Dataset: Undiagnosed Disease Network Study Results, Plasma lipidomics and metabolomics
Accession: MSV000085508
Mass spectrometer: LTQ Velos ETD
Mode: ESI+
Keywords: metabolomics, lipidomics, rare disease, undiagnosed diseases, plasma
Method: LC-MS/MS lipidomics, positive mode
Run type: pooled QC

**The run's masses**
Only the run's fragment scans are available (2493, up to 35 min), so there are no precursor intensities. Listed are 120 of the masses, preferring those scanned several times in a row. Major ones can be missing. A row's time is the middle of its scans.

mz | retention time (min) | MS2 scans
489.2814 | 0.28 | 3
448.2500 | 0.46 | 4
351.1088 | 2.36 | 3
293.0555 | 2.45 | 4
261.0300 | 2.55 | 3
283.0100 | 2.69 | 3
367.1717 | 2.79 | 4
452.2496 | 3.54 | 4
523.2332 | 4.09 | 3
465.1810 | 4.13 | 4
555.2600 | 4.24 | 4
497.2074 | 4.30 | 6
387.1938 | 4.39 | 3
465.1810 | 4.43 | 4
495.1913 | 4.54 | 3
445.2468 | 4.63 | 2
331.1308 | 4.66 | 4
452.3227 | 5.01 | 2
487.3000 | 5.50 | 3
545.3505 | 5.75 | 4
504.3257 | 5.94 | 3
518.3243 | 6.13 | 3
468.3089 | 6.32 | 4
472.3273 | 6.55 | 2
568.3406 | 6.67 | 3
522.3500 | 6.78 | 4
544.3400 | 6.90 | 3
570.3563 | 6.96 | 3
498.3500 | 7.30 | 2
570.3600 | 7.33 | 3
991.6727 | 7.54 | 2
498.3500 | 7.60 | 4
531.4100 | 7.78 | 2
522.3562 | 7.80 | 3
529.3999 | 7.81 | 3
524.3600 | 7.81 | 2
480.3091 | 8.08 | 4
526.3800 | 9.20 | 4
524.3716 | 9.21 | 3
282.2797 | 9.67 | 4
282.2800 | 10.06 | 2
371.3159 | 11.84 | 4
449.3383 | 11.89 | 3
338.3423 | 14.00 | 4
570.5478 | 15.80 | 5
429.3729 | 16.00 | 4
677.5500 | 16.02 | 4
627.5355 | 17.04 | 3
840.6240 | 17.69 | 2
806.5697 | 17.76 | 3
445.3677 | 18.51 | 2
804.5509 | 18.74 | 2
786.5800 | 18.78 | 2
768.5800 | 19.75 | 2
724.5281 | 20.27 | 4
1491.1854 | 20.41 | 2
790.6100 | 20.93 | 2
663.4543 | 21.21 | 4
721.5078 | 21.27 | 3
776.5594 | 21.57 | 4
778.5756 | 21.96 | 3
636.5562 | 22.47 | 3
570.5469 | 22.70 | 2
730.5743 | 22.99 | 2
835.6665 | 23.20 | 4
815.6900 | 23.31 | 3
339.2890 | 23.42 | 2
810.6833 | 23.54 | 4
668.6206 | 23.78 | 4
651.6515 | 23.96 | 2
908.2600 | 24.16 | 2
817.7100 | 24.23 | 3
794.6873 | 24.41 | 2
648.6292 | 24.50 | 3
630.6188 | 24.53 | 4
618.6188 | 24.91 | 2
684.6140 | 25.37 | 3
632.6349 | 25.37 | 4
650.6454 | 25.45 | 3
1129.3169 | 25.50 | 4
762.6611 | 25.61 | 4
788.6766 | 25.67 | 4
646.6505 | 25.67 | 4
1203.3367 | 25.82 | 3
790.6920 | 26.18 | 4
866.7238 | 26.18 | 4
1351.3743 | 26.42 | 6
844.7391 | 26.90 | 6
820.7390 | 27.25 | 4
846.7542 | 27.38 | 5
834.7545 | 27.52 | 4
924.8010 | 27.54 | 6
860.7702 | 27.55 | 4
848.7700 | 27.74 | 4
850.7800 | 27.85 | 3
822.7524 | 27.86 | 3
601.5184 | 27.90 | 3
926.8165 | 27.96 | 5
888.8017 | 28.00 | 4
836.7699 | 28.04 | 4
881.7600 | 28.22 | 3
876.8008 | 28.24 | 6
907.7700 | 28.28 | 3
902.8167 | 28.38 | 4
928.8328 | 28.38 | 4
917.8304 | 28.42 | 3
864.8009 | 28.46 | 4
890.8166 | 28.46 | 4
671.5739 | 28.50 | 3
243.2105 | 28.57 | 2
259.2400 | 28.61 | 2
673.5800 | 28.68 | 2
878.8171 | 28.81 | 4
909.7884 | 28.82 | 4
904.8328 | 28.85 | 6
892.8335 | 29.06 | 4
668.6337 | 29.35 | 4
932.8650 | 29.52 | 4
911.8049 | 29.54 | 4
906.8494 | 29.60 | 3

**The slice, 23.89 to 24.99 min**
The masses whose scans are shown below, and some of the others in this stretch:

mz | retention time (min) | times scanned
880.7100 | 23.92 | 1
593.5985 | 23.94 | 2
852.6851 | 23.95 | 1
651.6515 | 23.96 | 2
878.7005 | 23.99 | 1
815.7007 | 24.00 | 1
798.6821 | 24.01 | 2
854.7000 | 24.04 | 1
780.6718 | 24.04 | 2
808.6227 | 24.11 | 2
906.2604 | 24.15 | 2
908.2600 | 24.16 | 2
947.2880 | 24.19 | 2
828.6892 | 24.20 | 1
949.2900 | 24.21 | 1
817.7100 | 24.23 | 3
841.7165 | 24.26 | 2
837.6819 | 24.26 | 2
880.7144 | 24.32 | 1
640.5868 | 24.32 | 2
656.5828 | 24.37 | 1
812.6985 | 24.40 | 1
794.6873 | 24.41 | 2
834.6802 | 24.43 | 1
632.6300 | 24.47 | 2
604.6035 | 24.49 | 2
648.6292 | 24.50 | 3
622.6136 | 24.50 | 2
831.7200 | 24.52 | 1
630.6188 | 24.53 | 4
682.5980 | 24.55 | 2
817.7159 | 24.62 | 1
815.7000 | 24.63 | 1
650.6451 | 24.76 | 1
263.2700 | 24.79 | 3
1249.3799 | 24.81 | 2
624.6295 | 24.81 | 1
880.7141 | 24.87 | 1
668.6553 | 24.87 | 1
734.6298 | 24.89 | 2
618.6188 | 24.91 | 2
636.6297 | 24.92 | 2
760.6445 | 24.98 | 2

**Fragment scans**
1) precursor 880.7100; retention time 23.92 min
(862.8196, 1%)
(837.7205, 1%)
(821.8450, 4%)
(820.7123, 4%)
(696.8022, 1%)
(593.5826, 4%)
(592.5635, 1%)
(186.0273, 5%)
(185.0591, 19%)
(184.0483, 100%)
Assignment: Tentative composition C52H99NO7P+. A better scan would help confirm this.

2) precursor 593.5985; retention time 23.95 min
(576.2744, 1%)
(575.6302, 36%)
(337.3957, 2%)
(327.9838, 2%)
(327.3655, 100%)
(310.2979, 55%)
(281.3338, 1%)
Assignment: Tentative composition C38H77N2O2+. A better scan would help confirm this. Some main peaks are unassigned, so the spectrum may be mixed.

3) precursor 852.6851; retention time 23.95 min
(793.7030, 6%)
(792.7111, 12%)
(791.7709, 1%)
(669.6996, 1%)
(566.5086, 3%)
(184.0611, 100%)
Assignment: Probably PC O-42:4, C50H94NO7P, as [M+H]+. A better scan would help confirm this.
Assigned peaks: 184.0611 C8H10NO4+

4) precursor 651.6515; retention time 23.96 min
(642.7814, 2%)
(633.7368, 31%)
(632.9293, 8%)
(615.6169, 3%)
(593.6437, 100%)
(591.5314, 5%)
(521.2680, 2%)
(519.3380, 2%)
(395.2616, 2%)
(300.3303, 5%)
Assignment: Likely inorganic or metal-containing ion. A better scan would help confirm this.

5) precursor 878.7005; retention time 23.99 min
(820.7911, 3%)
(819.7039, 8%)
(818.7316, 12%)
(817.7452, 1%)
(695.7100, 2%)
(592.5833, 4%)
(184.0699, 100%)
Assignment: Tentative composition C52H97NO7P+.

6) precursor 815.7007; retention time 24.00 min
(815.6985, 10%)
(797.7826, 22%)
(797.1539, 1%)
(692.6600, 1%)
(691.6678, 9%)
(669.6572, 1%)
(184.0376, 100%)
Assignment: Tentative composition C47H96N2O6P+.
Assigned peaks: 815.6985 C47H96N2O6P+ (precursor) | 184.0376 C4H11NO5P+

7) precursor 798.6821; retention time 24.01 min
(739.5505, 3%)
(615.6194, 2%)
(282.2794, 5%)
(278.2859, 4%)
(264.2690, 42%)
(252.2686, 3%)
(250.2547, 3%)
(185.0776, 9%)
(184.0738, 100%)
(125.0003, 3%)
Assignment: Lipid: HexCer 18:1;O2/23:0 (C47H91NO8, [M+H]+). Double-bond positions are not determined.
Assigned peaks: 282.2794 C18H36NO+ | 278.2859 C19H36N+ | 264.2690 C18H34N+

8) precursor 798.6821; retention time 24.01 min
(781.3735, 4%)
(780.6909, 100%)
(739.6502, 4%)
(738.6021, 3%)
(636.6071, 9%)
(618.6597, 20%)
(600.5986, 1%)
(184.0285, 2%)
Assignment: Tentative composition C47H92NO8+. A better scan would help confirm this. Some main peaks are unassigned, so the spectrum may be mixed.

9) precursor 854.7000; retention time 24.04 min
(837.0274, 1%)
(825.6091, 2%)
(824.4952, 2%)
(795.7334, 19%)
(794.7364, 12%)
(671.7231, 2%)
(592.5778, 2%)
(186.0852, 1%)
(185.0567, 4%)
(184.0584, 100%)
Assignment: Tentative composition C50H97NO7P+. A better scan would help confirm this.

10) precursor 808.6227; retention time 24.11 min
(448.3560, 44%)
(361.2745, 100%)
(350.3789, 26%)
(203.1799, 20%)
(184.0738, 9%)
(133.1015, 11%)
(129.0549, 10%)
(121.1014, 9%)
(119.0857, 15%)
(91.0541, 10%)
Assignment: Ion formula C47H87NO7P+; adduct and structure open. Likely class: Glycerophospholipids.
Assigned peaks: 448.3560 C24H51NO4P+ | 361.2745 C23H37O3+ | 350.3789 C24H48N+ | 203.1799 C15H23+ | 184.0738 C5H15NO4P+ | 133.1015 C10H13+ | 129.0549 C6H9O3+ | 121.1014 C9H13+ | 119.0857 C9H11+ | 91.0541 C7H7+

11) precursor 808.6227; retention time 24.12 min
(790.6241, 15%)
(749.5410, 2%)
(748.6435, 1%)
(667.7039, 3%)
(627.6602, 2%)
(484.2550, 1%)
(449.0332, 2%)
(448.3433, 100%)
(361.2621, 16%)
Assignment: Ion formula C47H87NO7P+; adduct and structure open. Likely class: Glycerophospholipids. A better scan would help confirm this.
Assigned peaks: 448.3433 C27H46NO4+ | 361.2621 C22H35NO3+•

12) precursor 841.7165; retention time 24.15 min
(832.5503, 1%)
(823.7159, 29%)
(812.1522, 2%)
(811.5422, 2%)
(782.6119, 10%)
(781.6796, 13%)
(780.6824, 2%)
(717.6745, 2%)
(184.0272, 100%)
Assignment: Ion formula C49H98N2O6P+; adduct and structure open. A better scan would help confirm this.

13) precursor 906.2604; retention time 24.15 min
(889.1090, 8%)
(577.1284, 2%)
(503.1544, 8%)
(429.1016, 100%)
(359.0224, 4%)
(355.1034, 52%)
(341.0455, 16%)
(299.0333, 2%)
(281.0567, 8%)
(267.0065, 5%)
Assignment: Likely siloxane background ion. A better scan would help confirm this.

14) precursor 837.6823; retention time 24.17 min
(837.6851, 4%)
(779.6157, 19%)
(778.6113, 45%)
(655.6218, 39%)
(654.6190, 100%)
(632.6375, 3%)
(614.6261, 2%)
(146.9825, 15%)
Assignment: Ion C47H95N2NaO6P+, likely [M+Na]+ of C47H95N2O6P; structure open. Likely class: Sphingolipids.
Assigned peaks: 837.6851 C47H95N2NaO6P+ (precursor) | 778.6113 C44H86NNaO6P+ loss of C3H9N | 146.9825 C2H5NaO4P+

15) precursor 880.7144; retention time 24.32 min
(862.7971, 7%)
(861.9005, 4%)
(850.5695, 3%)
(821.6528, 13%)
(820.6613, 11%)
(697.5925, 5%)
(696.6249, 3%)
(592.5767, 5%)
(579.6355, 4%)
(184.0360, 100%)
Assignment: Tentative composition C52H99NO7P+. A better scan would help confirm this.

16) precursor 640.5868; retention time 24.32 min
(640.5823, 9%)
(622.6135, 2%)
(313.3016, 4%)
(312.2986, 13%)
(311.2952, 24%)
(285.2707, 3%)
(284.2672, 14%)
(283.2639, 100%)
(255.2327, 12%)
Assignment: Tentative composition C39H78NO5+.
Assigned peaks: 640.5823 C39H78NO5+ (precursor) | 311.2952 C20H39O2+ | 283.2639 C18H35O2+ | 255.2327 C16H31O2+

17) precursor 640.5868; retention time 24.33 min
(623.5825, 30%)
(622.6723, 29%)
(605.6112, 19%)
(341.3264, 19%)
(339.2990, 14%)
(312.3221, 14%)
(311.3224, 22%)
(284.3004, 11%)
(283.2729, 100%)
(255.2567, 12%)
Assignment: Tentative composition C39H78NO5+. A better scan would help confirm this.

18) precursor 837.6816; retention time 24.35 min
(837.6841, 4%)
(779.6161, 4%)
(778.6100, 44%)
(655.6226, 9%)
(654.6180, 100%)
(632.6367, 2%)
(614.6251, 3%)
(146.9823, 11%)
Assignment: Probably SM 42:1;O2, C47H95N2O6P, as [M+Na]+.
Assigned peaks: 837.6841 C47H95N2NaO6P+ (precursor) | 778.6100 C44H86NNaO6P+ loss of C3H9N | 146.9823 C2H5NaO4P+

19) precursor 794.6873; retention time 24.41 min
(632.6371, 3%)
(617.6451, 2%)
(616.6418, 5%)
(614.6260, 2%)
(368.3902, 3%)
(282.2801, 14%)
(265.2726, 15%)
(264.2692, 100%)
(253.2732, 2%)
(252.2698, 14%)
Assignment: Ion C48H92NO7+, likely [M+H-H2O]+ of C48H93NO8; structure open. Likely class: Sphingolipids.
Assigned peaks: 616.6418 C42H82NO+ | 282.2801 C18H36NO+ | 264.2692 C18H34N+ | 252.2698 C17H34N+

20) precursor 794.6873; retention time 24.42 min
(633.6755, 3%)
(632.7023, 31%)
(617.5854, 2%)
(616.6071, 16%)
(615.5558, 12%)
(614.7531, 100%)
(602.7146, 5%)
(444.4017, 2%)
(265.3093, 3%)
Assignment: Ion formula C48H92NO7+; adduct and structure open. A better scan would help confirm this. Some main peaks are unassigned, so the spectrum may be mixed.

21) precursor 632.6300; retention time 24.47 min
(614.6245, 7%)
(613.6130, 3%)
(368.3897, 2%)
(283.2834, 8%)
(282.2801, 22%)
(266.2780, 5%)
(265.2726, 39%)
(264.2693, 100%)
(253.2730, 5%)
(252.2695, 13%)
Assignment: Ion C42H82NO2+, likely [M+H-H2O]+ of C42H83NO3; structure open. Likely class: Sphingolipids.
Assigned peaks: 614.6245 C42H80NO+ loss of H2O | 282.2801 C18H36NO+ | 264.2693 C18H34N+ | 252.2695 C17H34N+

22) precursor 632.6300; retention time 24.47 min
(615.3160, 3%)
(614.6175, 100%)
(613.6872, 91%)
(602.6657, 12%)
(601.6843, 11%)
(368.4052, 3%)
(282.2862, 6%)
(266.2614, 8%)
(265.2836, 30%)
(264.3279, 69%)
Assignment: Likely inorganic or metal-containing ion. A better scan would help confirm this.

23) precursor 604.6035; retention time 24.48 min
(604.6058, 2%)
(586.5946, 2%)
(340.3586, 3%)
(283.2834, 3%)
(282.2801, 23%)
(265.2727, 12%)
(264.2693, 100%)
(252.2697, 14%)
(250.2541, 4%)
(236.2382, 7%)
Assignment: Ion formula C40H78NO2+; adduct and structure open. Likely class: Sphingolipids.
Assigned peaks: 604.6058 C40H78NO2+ (precursor) | 282.2801 C18H36NO+ | 264.2693 C18H34N+ | 252.2697 C17H34N+ | 236.2382 C16H30N+

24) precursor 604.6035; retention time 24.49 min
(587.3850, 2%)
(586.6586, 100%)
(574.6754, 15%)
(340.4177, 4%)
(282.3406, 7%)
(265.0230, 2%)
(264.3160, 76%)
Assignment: Likely inorganic or metal-containing ion.

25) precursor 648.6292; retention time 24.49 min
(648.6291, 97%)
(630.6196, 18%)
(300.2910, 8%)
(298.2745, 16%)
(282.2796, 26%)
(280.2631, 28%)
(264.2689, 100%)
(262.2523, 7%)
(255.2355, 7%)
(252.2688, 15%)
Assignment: Level 3: Cer 18:1;O2/24:1 | C42H81NO3 | [M+H]+.
Assigned peaks: 648.6291 C42H82NO3+ (precursor) | 630.6196 C42H80NO2+ loss of H2O | 300.2910 C18H38NO2+ | 298.2745 C18H36NO2+ | 282.2796 C18H36NO+ | 280.2631 C18H34NO+ | 264.2689 C18H34N+ | 262.2523 C18H32N+ | 252.2688 C17H34N+

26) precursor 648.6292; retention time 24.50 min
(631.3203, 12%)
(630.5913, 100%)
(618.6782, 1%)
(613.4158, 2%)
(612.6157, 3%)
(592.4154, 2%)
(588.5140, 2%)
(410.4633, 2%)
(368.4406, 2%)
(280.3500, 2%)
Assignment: Tentative composition C42H82NO3+. A better scan would help confirm this.

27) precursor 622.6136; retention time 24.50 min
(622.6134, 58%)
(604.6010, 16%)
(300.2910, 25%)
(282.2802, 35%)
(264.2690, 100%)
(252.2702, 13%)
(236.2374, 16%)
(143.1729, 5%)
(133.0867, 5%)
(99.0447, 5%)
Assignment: The fragments point to ceramide: Cer 18:1;O2/22:0, C40H79NO3, [M+H]+.
Assigned peaks: 622.6134 C40H80NO3+ (precursor) | 604.6010 C40H78NO2+ loss of H2O | 300.2910 C18H38NO2+ | 282.2802 C18H36NO+ | 264.2690 C18H34N+ | 252.2702 C17H34N+ | 236.2374 C16H30N+ | 99.0447 C5H7O2+

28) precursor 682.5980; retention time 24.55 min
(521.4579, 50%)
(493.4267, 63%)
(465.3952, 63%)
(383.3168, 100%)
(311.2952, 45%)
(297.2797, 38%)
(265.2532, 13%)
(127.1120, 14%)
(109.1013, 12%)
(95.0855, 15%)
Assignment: Lipid: TG 38:1 (C41H76O6, [M+NH4]+).
Assigned peaks: 521.4579 C33H61O4+ | 493.4267 C31H57O4+ | 465.3952 C29H53O4+ | 383.3168 C23H43O4+ | 311.2952 C20H39O2+ | 297.2797 C19H37O2+ | 265.2532 C18H33O+ | 127.1120 C8H15O+ | 109.1013 C8H13+ | 95.0855 C7H11+

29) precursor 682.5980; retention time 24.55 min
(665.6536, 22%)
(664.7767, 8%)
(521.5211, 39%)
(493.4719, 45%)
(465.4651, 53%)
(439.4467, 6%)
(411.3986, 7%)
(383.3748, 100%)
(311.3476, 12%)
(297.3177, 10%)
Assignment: Ion formula C41H80NO6+; adduct and structure open. Likely class: Glycerolipids. A better scan would help confirm this.
Assigned peaks: 465.4651 C31H61O2+

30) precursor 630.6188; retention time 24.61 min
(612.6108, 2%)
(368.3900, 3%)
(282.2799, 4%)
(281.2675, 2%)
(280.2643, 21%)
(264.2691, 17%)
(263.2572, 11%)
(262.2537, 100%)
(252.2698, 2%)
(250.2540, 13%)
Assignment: Elutes with scan 25, and together they fit one molecule, C42H81NO3, as [M+H]+ there and [M+H-H2O]+ here. That would make the ion C42H80NO2+.
Assigned peaks: 280.2643 C18H34NO+ | 264.2691 C18H34N+ | 262.2537 C18H32N+ | 250.2540 C17H32N+

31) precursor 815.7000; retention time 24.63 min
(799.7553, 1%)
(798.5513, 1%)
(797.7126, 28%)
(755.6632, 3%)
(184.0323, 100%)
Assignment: Probably SM 42:1;O2, C47H95N2O6P, as [M+H]+.

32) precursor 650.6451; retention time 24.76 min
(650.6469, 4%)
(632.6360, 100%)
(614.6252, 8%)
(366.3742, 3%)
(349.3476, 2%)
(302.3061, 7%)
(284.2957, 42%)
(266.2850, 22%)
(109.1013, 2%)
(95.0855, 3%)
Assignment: A weak lead: Cer 42:1;O2, C42H83NO3, [M+H]+.
Assigned peaks: 650.6469 C42H84NO3+ (precursor) | 632.6360 C42H82NO2+ loss of H2O | 614.6252 C42H80NO+ loss of 2 H2O | 302.3061 C18H40NO2+ | 284.2957 C18H38NO+ | 266.2850 C18H36N+

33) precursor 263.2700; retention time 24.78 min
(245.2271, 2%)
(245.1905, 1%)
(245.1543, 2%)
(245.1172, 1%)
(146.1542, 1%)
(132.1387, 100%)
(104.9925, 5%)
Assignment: Tentative composition C14H35N2O2+.
Assigned peaks: 132.1387 C7H18NO+

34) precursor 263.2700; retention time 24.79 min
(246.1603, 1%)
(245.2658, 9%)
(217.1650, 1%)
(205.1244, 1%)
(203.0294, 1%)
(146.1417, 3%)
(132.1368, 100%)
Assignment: Tentative composition C14H35N2O2+. A better scan would help confirm this.

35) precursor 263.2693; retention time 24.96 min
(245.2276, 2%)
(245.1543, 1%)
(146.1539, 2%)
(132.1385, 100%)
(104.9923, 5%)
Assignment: Tentative composition C14H35N2O2+.
Assigned peaks: 132.1385 C7H18NO+

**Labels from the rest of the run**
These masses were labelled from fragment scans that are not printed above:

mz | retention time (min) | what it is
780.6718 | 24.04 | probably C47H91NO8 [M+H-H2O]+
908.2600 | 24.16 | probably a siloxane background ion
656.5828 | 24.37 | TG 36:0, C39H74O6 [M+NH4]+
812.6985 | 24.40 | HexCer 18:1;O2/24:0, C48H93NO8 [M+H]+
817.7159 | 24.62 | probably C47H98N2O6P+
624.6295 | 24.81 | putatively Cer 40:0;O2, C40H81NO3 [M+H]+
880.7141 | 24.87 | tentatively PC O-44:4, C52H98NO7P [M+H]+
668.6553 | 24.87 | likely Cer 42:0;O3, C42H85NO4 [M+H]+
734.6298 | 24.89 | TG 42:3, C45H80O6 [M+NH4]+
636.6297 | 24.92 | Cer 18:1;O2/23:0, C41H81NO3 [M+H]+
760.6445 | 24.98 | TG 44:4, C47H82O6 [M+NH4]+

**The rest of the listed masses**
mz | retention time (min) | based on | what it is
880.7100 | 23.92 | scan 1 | tentatively C52H99NO7P+
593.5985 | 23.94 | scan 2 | tentatively C38H77N2O2+ (the spectrum may be mixed)
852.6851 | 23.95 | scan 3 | likely PC O-42:4, C50H94NO7P [M+H]+
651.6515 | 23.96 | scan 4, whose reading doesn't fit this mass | unlabelled
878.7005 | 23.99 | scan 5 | tentatively C52H97NO7P+
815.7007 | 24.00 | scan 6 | tentatively C47H96N2O6P+
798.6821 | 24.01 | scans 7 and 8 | HexCer 18:1;O2/23:0, C47H91NO8 [M+H]+
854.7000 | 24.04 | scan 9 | tentatively C50H97NO7P+
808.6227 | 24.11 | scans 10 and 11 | C47H87NO7P+
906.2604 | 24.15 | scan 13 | probably a siloxane background ion
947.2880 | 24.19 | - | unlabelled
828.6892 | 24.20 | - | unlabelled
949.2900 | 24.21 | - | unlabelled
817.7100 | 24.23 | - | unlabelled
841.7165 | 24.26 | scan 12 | probably C49H98N2O6P+
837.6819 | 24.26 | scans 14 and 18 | likely SM 42:1;O2, C47H95N2O6P [M+Na]+
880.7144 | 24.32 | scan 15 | tentatively C52H99NO7P+
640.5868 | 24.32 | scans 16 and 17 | tentatively C39H78NO5+
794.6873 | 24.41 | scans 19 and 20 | probably C48H93NO8 [M+H-H2O]+
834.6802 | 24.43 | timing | probably [M+Na]+ of the molecule that gives 812.6985 (HexCer 18:1;O2/24:0)
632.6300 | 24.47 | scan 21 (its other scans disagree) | probably C42H83NO3 [M+H-H2O]+
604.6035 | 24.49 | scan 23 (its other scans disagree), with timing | probably [M+H-H2O]+ of the molecule that gives 622.6136 (Cer 18:1;O2/22:0)
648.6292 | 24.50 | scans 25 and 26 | Cer 18:1;O2/24:1, C42H81NO3 [M+H]+
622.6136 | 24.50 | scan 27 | Cer 18:1;O2/22:0, C40H79NO3 [M+H]+
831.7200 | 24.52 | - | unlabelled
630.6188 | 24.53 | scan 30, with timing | probably [M+H-H2O]+ of the molecule that gives 648.6292 (Cer 18:1;O2/24:1)
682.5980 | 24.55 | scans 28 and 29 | TG 38:1, C41H76O6 [M+NH4]+
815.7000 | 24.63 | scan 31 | likely SM 42:1;O2, C47H95N2O6P [M+H]+
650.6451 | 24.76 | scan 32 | tentatively Cer 42:1;O2, C42H83NO3 [M+H]+
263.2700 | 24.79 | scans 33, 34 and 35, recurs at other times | tentatively C14H35N2O2+ (perhaps background, or a peak's tail)
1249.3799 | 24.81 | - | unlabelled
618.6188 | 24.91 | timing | probably [M+H-H2O]+ of the molecule that gives 636.6297 (Cer 18:1;O2/23:0)

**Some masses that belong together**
- At 24.40 min, 2 masses probably come from one molecule, HexCer 18:1;O2/24:0 (C48H93NO8): 812.6985 [M+H]+ and 834.6802 [M+Na]+.
- At 24.50 min, 2 masses probably come from one molecule, Cer 18:1;O2/24:1 (C42H81NO3): 648.6292 [M+H]+ and 630.6188 [M+H-H2O]+.
- At 24.50 min, 2 masses probably come from one molecule, Cer 18:1;O2/22:0 (C40H79NO3): 622.6136 [M+H]+ and 604.6035 [M+H-H2O]+.
- At 24.92 min, 2 masses probably come from one molecule, Cer 18:1;O2/23:0 (C41H81NO3): 636.6297 [M+H]+ and 618.6188 [M+H-H2O]+.